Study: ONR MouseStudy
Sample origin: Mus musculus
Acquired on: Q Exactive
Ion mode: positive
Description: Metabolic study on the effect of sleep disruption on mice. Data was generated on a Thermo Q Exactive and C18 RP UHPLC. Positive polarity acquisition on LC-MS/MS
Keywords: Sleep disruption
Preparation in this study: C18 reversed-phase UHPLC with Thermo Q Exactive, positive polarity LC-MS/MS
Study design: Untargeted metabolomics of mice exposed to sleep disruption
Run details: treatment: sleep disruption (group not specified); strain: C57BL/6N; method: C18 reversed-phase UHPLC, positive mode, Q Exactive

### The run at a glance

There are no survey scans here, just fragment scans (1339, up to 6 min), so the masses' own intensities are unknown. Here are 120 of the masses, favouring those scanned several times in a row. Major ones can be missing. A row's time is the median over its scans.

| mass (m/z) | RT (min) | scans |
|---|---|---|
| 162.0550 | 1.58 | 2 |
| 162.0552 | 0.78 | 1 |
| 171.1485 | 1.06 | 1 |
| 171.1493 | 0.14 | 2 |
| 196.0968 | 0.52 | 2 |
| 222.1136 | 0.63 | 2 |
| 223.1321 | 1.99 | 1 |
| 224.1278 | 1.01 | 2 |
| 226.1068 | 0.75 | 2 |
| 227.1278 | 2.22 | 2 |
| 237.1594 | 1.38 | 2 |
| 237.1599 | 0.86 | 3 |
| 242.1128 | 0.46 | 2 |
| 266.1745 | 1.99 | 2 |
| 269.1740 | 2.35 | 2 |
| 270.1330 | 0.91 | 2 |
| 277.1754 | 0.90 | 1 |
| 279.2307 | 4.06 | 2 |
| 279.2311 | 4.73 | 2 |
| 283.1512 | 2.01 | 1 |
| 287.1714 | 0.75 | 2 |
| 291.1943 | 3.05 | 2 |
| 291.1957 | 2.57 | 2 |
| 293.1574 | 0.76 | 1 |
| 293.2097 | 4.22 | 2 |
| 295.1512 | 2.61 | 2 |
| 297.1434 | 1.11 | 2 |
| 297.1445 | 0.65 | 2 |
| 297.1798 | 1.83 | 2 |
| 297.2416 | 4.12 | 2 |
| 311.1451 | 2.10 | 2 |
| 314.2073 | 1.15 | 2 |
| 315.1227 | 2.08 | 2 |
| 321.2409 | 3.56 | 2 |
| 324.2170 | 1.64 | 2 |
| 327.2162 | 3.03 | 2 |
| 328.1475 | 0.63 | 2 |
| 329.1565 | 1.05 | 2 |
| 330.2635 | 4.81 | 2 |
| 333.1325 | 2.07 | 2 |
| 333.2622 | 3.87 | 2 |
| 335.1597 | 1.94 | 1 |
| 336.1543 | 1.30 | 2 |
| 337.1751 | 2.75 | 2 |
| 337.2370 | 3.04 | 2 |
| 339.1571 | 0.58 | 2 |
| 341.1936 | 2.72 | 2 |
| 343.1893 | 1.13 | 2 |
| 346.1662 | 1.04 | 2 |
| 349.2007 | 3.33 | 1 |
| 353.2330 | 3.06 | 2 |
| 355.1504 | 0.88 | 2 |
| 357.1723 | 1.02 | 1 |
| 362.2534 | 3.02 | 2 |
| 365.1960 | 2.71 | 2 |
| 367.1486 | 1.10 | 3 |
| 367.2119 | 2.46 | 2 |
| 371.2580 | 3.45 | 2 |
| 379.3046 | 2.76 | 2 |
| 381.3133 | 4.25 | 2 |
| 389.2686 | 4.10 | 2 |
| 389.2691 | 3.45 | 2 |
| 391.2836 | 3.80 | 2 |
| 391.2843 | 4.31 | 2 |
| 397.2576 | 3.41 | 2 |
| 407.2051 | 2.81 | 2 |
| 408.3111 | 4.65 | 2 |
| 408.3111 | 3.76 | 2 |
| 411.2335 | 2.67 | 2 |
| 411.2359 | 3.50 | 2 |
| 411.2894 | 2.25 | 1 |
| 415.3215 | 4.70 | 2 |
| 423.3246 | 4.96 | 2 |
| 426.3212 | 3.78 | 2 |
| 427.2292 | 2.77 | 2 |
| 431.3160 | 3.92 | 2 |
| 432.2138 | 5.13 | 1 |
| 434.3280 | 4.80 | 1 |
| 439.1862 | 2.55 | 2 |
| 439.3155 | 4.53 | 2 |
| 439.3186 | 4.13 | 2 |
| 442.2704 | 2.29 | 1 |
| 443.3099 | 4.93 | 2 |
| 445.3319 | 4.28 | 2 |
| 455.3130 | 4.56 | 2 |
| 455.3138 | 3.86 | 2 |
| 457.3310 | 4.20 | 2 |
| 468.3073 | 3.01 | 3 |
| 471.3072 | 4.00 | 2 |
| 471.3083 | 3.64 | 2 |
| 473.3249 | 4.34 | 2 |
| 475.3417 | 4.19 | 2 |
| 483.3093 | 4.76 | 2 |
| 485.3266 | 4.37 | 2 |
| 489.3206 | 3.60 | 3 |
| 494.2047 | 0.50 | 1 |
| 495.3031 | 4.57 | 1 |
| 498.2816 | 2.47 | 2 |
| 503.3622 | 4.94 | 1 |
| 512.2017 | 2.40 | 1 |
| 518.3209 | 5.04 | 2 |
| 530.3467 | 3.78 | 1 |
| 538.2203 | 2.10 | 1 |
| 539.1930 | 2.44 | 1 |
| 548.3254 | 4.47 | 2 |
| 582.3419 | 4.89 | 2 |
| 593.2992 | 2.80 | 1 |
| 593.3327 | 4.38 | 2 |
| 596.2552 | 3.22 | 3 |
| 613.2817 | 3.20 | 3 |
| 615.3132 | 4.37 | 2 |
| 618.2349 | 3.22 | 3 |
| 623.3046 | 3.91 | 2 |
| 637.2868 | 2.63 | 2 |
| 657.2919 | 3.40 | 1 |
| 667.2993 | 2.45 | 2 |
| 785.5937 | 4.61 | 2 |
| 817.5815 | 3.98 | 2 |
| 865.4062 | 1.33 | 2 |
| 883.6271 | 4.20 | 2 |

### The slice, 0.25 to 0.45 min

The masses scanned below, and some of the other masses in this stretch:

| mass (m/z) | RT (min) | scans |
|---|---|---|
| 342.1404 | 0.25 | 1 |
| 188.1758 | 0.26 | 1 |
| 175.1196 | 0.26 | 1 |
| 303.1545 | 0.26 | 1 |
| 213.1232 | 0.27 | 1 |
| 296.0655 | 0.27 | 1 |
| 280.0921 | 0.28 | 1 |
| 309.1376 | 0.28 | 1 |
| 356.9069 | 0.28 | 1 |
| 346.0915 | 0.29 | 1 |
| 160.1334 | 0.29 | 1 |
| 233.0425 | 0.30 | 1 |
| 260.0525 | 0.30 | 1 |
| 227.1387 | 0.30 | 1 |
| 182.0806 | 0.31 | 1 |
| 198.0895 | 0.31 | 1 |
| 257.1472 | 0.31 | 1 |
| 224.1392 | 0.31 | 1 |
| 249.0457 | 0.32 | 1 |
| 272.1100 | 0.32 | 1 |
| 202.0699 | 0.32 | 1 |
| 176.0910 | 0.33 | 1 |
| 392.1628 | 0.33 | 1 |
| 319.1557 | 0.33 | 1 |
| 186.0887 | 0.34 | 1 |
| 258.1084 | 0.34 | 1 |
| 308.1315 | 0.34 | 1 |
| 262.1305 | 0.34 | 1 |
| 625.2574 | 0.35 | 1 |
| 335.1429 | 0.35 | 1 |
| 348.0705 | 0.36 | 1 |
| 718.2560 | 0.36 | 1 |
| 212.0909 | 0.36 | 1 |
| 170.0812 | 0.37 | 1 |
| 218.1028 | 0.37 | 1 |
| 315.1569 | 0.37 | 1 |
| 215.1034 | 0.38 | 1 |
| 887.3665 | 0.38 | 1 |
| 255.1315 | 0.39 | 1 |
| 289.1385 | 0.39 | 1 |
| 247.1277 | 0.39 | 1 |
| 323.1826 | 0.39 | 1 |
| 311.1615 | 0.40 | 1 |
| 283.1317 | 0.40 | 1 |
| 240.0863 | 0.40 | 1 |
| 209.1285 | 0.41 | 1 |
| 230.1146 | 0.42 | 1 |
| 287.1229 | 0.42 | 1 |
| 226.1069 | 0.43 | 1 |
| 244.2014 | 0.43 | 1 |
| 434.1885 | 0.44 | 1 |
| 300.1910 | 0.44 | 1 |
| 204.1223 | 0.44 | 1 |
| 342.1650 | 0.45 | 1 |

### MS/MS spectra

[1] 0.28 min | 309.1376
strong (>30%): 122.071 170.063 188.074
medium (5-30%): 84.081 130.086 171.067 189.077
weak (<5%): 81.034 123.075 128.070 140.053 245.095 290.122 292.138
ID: [M]+ of C14H21N4O2S, probably Cc1ncc(C[n+]2c(CCO)sc(CCO)c2C)c(N)n1.
Structure candidates for C14H21N4O2S [M]+, most likely first:
- Cc1ncc(C[n+]2c(CCO)sc(CCO)c2C)c(N)n1 0.72
- none of these 0.28
Assigned peaks:
- 84.081 C5H10N+
- 122.071 C6H8N3+ (*Cc1cnc(C)nc1N)
- 130.086 C6H12NO2+
- 170.063 C8H12NOS+
- 188.074 C8H14NO2S+

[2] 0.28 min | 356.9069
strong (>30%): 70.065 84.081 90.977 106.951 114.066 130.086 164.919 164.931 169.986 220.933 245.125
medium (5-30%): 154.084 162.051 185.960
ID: Fragments with one fitting formula: 84.081 C5H10N+, 70.065 C4H8N+.

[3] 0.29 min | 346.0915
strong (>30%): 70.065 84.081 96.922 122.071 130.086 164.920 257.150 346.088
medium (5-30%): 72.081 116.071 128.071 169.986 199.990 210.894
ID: Fragments with one fitting formula: 116.071 C5H10NO2+, 84.081 C5H10N+, 72.081 C4H10N+, 70.065 C4H8N+.

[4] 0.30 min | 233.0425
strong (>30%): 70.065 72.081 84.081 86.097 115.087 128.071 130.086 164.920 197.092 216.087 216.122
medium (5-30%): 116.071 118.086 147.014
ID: Fragments with one fitting formula: 116.071 C5H10NO2+, 84.081 C5H10N+, 72.081 C4H10N+, 70.065 C4H8N+.

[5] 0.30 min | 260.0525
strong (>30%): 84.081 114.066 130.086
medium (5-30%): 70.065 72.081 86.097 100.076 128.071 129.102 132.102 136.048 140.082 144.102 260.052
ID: Fragments with one fitting formula: 72.081 C4H10N+, 70.065 C4H8N+. Formula candidates: C9H14N3O2S2+, score 0.12.

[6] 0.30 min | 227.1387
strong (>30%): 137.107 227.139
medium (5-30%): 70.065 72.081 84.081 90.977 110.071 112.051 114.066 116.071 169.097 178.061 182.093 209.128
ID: C11H19N2O3+; most likely C11H18N2O3 as [M+H]+. No structure assigned. Likely class: Carboxylic acids and derivatives. A better scan would help confirm this.
Assigned peaks:
- 70.065 C4H8N+
- 72.081 C4H10N+
- 84.081 C5H10N+
- 137.107 C8H13N2+ (loss of C3H6O3)
- 169.097 C8H13N2O2+ (loss of C3H6O)
- 182.093 C10H14O3+•
- 209.128 C11H17N2O2+ (loss of H2O)
- 227.139 C11H19N2O3+ (precursor)

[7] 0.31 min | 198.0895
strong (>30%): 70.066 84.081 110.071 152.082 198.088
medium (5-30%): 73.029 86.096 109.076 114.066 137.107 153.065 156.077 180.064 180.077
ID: Fragments with one fitting formula: 86.096 C5H12N+, 84.081 C5H10N+, 73.029 C3H5O2+, 70.066 C4H8N+.

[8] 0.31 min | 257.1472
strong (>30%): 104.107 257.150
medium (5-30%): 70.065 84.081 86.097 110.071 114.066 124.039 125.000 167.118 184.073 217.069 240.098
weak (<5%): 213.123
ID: C10H22N2NaO4+; most likely C10H22N2O4 as [M+Na]+. No structure assigned. Another ion of the same compound would help confirm this.
Assigned peaks:
- 70.065 C4H8N+
- 84.081 C5H10N+
- 86.097 C5H12N+
- 104.107 C5H14NO+
- 124.039 C6H6NO2+
- 167.118 C9H15N2O+
- 257.150 C10H22N2NaO4+ (precursor)

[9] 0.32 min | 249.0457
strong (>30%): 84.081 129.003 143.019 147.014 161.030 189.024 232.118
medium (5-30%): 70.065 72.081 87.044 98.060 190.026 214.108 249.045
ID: Losses from the precursor: C2H4O2 to 189.024.

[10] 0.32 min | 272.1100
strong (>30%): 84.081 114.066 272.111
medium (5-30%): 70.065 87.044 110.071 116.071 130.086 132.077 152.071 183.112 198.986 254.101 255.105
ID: The ion is C10H19NNaO6+. Another ion of the same compound would help confirm this.
Assigned peaks:
- 70.065 C4H8N+
- 84.081 C5H10N+
- 87.044 C4H7O2+
- 130.086 C6H12NO2+
- 152.071 C8H10NO2+
- 254.101 C10H17NNaO5+ (loss of H2O)
- 272.111 C10H19NNaO6+ (precursor)

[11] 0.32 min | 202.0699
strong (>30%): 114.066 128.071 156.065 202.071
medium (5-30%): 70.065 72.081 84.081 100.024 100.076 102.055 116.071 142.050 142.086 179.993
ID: C8H12NO5+; most likely C8H11NO5 as [M+H]+. No structure assigned. Likely class: Carboxylic acids and derivatives.
Assigned peaks:
- 70.065 C4H8N+
- 72.081 C4H10N+
- 84.081 C5H10N+
- 100.076 C5H10NO+
- 102.055 C4H8NO2+
- 128.071 C6H10NO2+ (loss of C2H2O3)
- 142.050 C6H8NO3+ (loss of C2H4O2)
- 156.065 C7H10NO3+ (loss of CH2O2)
- 202.071 C8H12NO5+ (precursor)

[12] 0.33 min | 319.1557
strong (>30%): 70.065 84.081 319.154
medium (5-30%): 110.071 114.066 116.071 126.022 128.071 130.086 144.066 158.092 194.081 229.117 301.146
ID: Losses from the precursor: H2O to 301.146. Fragments with one fitting formula: 144.066 C6H10NO3+, 116.071 C5H10NO2+, 84.081 C5H10N+, 70.065 C4H8N+.

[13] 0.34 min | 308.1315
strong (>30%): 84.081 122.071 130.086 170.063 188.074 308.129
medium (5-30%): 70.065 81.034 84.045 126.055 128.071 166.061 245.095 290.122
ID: Losses from the precursor: H2O to 290.122. Fragments with one fitting formula: 84.081 C5H10N+, 84.045 C4H6NO+, 70.065 C4H8N+.

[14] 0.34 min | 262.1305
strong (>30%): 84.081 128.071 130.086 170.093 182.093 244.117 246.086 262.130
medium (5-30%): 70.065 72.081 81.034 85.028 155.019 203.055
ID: Tentative composition C11H20NO6+.
Assigned peaks:
- 70.065 C4H8N+
- 72.081 C4H10N+
- 81.034 C5H5O+
- 84.081 C5H10N+
- 85.028 C4H5O2+
- 128.071 C6H10NO2+
- 130.086 C6H12NO2+
- 182.093 C10H14O3+•
- 203.055 C8H11O6+ (loss of C3H9N)
- 244.117 C11H18NO5+ (loss of H2O)
- 262.130 C11H20NO6+ (precursor)

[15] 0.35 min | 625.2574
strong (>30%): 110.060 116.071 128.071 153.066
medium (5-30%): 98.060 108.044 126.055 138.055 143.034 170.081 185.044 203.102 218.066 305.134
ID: Fragments with one fitting formula: 116.071 C5H10NO2+.

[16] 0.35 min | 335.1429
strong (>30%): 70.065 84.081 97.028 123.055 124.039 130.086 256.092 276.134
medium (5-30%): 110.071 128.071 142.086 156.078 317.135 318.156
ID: Fragments with one fitting formula: 84.081 C5H10N+, 70.065 C4H8N+.

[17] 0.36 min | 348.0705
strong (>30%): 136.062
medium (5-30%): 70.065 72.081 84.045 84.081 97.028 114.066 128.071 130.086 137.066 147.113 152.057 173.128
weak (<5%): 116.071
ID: [M+H]+ of C10H14N5O7P; best candidate, uncertain: adenosine 5'-monophosphate, Nc1ncnc2c1ncn2C1OC(COP(=O)(O)O)C(O)C1O.
Structure candidates for C10H14N5O7P [M+H]+, most likely first:
- adenosine 5'-monophosphate, Nc1ncnc2c1ncn2C1OC(COP(=O)(O)O)C(O)C1O 0.64
- 2'-Adenylic acid, Nc1ncnc2c1ncn2C1OC(CO)C(O)C1OP(=O)(O)O 0.06
- 3'-AMP, Nc1ncnc2c1ncn2C1OC(CO)C(OP(=O)(O)O)C1O 0.06
- 9-(5-O-phosphono-ribofuranosyl)-9H-purin-2-amine, Nc1ncc2ncn(C3OC(COP(=O)(O)O)C(O)C3O)c2n1 0.03
- none of these 0.21
Assigned peaks:
- 70.065 C4H8N+
- 72.081 C4H10N+
- 84.045 C4H6NO+
- 84.081 C5H10N+
- 97.028 C5H5O2+
- 114.066 C4H8N3O+
- 116.071 C5H10NO2+
- 128.071 C6H10NO2+
- 130.086 C6H12NO2+
- 136.062 C5H6N5+
- 152.057 C5H6N5O+

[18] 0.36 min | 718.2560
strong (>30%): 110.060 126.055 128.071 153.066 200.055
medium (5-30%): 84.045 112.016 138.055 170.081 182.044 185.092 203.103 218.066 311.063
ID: Fragments with one fitting formula: 84.045 C4H6NO+.

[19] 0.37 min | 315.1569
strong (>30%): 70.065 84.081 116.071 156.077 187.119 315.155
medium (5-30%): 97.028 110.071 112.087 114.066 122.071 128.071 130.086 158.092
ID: Fragments with one fitting formula: 116.071 C5H10NO2+, 84.081 C5H10N+, 70.065 C4H8N+.

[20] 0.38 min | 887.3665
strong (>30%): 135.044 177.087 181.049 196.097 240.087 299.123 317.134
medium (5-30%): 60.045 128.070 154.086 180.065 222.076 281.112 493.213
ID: Fragments with one fitting formula: 60.045 C2H6NO+.

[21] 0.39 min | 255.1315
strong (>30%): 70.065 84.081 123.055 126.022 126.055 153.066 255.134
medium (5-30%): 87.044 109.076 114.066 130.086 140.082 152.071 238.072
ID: C12H19N2O4+; most likely C12H18N2O4 as [M+H]+. No structure assigned. Likely class: Carboxylic acids and derivatives.
Structure candidates for C12H18N2O4 [M+H]+, most likely first:
- Pyridosine, Cc1cc(=O)c(O)cn1CCCCC(N)C(=O)O 0.22
- Furosine, NC(CCCCNCC(=O)c1ccco1)C(=O)O 0.06
- none of these 0.72
Assigned peaks:
- 70.065 C4H8N+
- 84.081 C5H10N+
- 87.044 C4H7O2+
- 109.076 C6H9N2+
- 123.055 C6H7N2O+
- 126.055 C6H8NO2+
- 130.086 C6H12NO2+
- 152.071 C8H10NO2+
- 153.066 C7H9N2O2+
- 255.134 C12H19N2O4+ (precursor)

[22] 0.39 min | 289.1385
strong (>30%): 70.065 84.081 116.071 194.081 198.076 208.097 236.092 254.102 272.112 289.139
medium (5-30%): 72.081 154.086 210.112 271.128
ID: C12H21N2O6+; most likely C12H20N2O6 as [M+H]+. No structure assigned.
Assigned peaks:
- 70.065 C4H8N+
- 72.081 C4H10N+
- 84.081 C5H10N+
- 116.071 C5H10NO2+
- 154.086 C8H12NO2+
- 194.081 C10H12NO3+
- 198.076 C9H12NO4+ (loss of C3H9NO2)
- 208.097 C11H14NO3+
- 210.112 C11H16NO3+ (loss of CH5NO3)
- 236.092 C12H14NO4+ (loss of 2 H2O + NH3)
- 254.102 C12H16NO5+ (loss of H2O + NH3)
- 271.128 C12H19N2O5+ (loss of H2O)
- 272.112 C12H18NO6+ (loss of NH3)
- 289.139 C12H21N2O6+ (precursor)

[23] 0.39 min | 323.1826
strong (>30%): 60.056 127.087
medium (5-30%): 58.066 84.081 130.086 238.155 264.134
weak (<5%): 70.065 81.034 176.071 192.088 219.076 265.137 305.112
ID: Tentative composition C14H23N6O3+.
Assigned peaks:
- 58.066 C3H8N+
- 81.034 C5H5O+
- 84.081 C5H10N+
- 127.087 C6H11N2O+
- 130.086 C6H12NO2+
- 192.088 C8H10N5O+
- 219.076 C11H11N2O3+
- 238.155 C12H20N3O2+ (loss of C2H3N3O)
- 264.134 C13H18N3O3+ (loss of CH5N3)

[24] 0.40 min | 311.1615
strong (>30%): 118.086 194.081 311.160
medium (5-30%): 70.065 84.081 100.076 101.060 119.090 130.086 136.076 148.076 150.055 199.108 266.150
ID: Tentative composition C15H23N2O5+. This spectrum alone may not be enough to confirm it.
Assigned peaks:
- 70.065 C4H8N+
- 84.081 C5H10N+
- 100.076 C5H10NO+
- 101.060 C5H9O2+
- 118.086 C5H12NO2+
- 130.086 C6H12NO2+
- 136.076 C8H10NO+
- 148.076 C9H10NO+
- 150.055 C8H8NO2+
- 194.081 C10H12NO3+
- 199.108 C9H15N2O3+
- 311.160 C15H23N2O5+ (precursor)

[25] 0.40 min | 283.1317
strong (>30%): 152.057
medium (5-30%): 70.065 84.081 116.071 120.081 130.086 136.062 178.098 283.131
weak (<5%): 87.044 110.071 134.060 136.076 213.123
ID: Fragments with one fitting formula: 120.081 C8H10N+, 116.071 C5H10NO2+, 84.081 C5H10N+, 70.065 C4H8N+.

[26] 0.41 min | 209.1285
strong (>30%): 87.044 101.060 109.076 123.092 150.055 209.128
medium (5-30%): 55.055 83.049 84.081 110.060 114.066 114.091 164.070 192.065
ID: Tentative composition C11H17N2O2+.
Assigned peaks:
- 55.055 C4H7+
- 83.049 C5H7O+
- 84.081 C5H10N+
- 87.044 C4H7O2+
- 101.060 C5H9O2+
- 109.076 C6H9N2+
- 110.060 C6H8NO+ (loss of C5H9NO)
- 114.091 C6H12NO+ (loss of C5H5NO)
- 123.092 C7H11N2+ (loss of C4H6O2)
- 150.055 C8H8NO2+ (loss of C3H9N)
- 164.070 C9H10NO2+ (loss of C2H7N)
- 209.128 C11H17N2O2+ (precursor)

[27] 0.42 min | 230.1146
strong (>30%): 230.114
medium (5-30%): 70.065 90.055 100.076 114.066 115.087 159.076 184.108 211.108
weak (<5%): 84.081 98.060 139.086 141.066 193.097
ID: C9H16N3O4+; most likely C9H15N3O4 as [M+H]+. No structure assigned.
Assigned peaks:
- 70.065 C4H8N+
- 84.081 C5H10N+
- 90.055 C3H8NO2+
- 98.060 C5H8NO+
- 100.076 C5H10NO+
- 114.066 C4H8N3O+
- 115.087 C5H11N2O+
- 139.086 C7H11N2O+ (loss of C2H5NO3)
- 141.066 C6H9N2O2+ (loss of C3H7NO2)
- 159.076 C6H11N2O3+ (loss of C3H5NO)
- 184.108 C8H14N3O2+ (loss of CH2O2)
- 230.114 C9H16N3O4+ (precursor)

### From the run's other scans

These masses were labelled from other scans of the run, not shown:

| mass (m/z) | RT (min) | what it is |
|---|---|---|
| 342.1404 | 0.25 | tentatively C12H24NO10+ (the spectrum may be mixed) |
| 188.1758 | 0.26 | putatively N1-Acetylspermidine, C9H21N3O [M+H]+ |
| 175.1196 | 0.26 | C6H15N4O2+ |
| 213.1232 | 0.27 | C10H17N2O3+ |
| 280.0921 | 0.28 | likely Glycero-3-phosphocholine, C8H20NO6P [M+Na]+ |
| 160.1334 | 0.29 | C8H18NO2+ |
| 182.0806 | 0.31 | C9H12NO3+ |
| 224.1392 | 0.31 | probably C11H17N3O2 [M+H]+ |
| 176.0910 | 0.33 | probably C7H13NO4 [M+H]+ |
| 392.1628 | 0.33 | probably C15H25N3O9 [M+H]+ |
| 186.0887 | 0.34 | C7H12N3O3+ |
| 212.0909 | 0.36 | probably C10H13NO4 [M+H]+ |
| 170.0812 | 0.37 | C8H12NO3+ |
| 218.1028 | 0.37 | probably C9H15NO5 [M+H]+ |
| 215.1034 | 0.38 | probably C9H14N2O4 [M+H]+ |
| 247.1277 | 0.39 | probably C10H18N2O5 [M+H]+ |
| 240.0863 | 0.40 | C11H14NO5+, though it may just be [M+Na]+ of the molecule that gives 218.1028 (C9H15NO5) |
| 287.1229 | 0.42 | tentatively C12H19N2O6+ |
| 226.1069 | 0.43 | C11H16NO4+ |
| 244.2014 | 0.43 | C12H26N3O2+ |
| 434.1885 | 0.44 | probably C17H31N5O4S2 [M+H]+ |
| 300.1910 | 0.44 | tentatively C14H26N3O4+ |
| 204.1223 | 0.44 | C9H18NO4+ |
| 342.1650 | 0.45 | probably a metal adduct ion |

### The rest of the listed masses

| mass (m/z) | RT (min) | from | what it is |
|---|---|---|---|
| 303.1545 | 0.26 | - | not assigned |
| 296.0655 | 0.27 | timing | probably [M+K]+ of the molecule that gives 280.0921 (likely Glycero-3-phosphocholine) |
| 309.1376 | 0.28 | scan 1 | likely Cc1ncc(C[n+]2c(CCO)sc(CCO)c2C)c(N)n1, C14H21N4O2S [M]+ |
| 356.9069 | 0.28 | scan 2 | not assigned |
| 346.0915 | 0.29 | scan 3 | not assigned |
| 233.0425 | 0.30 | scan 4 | not assigned |
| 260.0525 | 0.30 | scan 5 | not assigned |
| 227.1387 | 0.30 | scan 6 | probably C11H18N2O3 [M+H]+ |
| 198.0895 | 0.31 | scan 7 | not assigned |
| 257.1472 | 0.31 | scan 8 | probably C10H22N2O4 [M+Na]+ |
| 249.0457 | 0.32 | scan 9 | not assigned |
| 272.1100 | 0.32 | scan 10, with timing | probably C10H19NNaO6+, though it may just be [M+H-NH3]+ of the molecule that gives 289.1385 (C12H20N2O6) |
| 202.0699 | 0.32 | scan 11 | probably C8H11NO5 [M+H]+ |
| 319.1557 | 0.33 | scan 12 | not assigned |
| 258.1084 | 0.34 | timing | probably [M+H]+ of the molecule that gives 280.0921 (likely Glycero-3-phosphocholine) |
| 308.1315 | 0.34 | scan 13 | not assigned |
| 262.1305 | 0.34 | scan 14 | tentatively C11H20NO6+ |
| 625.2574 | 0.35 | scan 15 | not assigned |
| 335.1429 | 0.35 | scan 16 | not assigned |
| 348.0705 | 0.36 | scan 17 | tentatively adenosine 5'-monophosphate, C10H14N5O7P [M+H]+ |
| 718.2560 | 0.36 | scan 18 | not assigned |
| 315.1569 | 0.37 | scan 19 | not assigned |
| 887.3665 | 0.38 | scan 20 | not assigned |
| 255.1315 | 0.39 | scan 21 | probably C12H18N2O4 [M+H]+ |
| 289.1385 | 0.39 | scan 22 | probably C12H20N2O6 [M+H]+ |
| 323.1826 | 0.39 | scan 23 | tentatively C14H23N6O3+ |
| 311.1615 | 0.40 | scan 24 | tentatively C15H23N2O5+ |
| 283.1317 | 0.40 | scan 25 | not assigned |
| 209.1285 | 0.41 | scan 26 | tentatively C11H17N2O2+ |
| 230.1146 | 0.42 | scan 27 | probably C9H15N3O4 [M+H]+ |

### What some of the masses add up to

- At 0.28 min, 3 masses probably come from one molecule, likely Glycero-3-phosphocholine (C8H20NO6P): 280.0921 [M+Na]+, 258.1084 [M+H]+ and 296.0655 [M+K]+.